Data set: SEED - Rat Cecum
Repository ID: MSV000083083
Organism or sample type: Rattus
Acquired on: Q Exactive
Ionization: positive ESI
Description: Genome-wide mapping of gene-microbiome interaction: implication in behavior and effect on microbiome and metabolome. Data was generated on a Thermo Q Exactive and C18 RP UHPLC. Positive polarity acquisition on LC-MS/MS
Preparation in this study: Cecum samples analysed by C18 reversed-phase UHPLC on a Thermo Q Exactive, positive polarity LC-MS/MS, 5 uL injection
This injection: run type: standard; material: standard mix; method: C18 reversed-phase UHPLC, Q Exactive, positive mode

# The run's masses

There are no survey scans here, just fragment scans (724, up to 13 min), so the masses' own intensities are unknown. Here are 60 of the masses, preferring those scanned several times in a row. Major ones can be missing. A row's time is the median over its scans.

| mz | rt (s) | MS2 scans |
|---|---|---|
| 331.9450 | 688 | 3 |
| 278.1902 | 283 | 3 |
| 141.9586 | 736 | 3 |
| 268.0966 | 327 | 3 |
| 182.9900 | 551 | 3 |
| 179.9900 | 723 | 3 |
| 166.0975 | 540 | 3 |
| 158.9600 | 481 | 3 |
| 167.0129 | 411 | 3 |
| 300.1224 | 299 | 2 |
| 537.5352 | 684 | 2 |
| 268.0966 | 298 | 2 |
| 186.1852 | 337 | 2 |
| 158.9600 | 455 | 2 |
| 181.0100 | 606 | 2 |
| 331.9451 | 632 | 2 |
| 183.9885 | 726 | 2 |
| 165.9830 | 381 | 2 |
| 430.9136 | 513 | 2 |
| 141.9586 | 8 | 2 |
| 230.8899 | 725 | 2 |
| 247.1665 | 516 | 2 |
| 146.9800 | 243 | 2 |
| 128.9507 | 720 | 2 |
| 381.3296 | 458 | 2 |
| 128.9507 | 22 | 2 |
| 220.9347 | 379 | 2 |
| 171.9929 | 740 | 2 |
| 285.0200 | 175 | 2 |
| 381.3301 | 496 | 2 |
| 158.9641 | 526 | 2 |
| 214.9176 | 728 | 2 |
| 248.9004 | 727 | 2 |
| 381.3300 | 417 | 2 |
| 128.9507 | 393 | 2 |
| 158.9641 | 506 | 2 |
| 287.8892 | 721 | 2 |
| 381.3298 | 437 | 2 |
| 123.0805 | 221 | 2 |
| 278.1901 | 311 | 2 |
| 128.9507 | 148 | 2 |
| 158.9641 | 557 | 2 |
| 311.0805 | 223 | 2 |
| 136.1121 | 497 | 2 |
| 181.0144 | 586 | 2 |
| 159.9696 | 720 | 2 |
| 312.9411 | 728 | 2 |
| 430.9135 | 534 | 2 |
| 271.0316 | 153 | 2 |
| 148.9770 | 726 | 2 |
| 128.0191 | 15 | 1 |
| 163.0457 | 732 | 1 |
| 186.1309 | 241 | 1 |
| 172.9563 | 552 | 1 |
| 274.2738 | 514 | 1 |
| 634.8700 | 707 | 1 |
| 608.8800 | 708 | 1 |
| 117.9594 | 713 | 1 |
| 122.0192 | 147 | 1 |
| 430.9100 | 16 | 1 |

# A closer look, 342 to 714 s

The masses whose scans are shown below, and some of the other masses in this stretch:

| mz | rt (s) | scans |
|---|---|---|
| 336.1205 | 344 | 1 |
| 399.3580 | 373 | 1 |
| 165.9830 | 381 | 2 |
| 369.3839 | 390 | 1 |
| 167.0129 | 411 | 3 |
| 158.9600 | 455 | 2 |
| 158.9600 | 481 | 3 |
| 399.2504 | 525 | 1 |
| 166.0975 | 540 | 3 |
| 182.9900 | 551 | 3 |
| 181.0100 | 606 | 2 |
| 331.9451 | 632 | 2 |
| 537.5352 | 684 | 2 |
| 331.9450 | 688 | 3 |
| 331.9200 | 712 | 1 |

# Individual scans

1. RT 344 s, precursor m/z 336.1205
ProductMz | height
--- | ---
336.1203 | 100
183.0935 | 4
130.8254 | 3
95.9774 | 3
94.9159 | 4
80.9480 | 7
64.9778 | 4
Ion formula C18H19NNaO4+; adduct and structure open. This ion alone may not settle the call.

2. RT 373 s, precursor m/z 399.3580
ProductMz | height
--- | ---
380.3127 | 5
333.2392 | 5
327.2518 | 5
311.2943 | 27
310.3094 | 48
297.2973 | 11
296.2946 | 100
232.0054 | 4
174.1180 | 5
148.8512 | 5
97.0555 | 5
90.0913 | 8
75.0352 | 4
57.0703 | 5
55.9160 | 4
Ion C23H47N2O3+, likely [M+H]+ of C23H46N2O3; structure open.
Candidates for C23H46N2O3 [M+H]+, with the chance of each: pendecamaine, CCCCCCCCCCCCCCCC(=O)NCCC[N+](C)(C)CC(=O)[O-], p=0.39; not listed, p=0.61
Peaks: 57.0703 C4H9+; 90.0913 C4H12NO+; 296.2946 C19H38NO+; 310.3094 C20H40NO+ (loss of C3H7NO2); 311.2943 C20H39O2+ (loss of C3H8N2O)

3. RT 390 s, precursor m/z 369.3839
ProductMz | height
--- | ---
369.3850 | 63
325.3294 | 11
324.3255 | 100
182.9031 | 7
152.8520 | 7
Ion C23H49N2O+, likely [M+H]+ of C23H48N2O; structure open.
Candidates for C23H48N2O [M+H]+, with the chance of each: Stearamidopropyl dimethylamine, CCCCCCCCCCCCCCCCCC(=O)NCCCN(C)C, p=0.41; N-[3-(dimethylamino)propyl]-16-methylheptadecanamide, CC(C)CCCCCCCCCCCCCCC(=O)NCCCN(C)C, p=0.27; N-[1-(dimethylamino)propan-2-yl]octadecanamide, CCCCCCCCCCCCCCCCCC(=O)NC(C)CN(C)C, p=0.05; not listed, p=0.27
Peaks: 324.3255 C21H42NO+ (loss of C2H7N); 369.3850 C23H49N2O+ (precursor)

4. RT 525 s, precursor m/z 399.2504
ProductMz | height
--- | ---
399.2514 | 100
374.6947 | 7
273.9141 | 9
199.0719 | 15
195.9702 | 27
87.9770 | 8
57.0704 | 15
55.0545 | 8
Ion formula C18H40O7P+; adduct and structure open.

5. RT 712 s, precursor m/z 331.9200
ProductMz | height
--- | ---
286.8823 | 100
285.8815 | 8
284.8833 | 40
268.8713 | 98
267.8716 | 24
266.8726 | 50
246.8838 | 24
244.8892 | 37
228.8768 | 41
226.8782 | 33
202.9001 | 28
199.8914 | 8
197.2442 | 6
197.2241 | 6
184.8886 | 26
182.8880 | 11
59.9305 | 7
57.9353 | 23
Reads as inorganic or metal-containing ion.

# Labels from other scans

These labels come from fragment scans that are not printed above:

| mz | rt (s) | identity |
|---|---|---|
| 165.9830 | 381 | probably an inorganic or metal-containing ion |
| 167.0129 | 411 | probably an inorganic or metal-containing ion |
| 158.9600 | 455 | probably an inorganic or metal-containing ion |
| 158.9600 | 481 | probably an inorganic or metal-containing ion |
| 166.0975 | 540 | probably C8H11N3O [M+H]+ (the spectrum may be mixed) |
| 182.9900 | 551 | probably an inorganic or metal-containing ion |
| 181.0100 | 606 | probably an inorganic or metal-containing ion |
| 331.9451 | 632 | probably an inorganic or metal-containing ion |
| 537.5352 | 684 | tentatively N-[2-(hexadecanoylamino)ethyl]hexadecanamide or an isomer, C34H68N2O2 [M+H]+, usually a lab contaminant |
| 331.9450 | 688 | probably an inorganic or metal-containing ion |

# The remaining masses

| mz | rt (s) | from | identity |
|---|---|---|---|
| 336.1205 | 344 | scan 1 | probably C18H19NNaO4+ |
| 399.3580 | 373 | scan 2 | probably C23H46N2O3 [M+H]+ |
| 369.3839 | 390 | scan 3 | probably C23H48N2O [M+H]+ |
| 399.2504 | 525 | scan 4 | probably C18H40O7P+ |
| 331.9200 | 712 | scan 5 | probably an inorganic or metal-containing ion |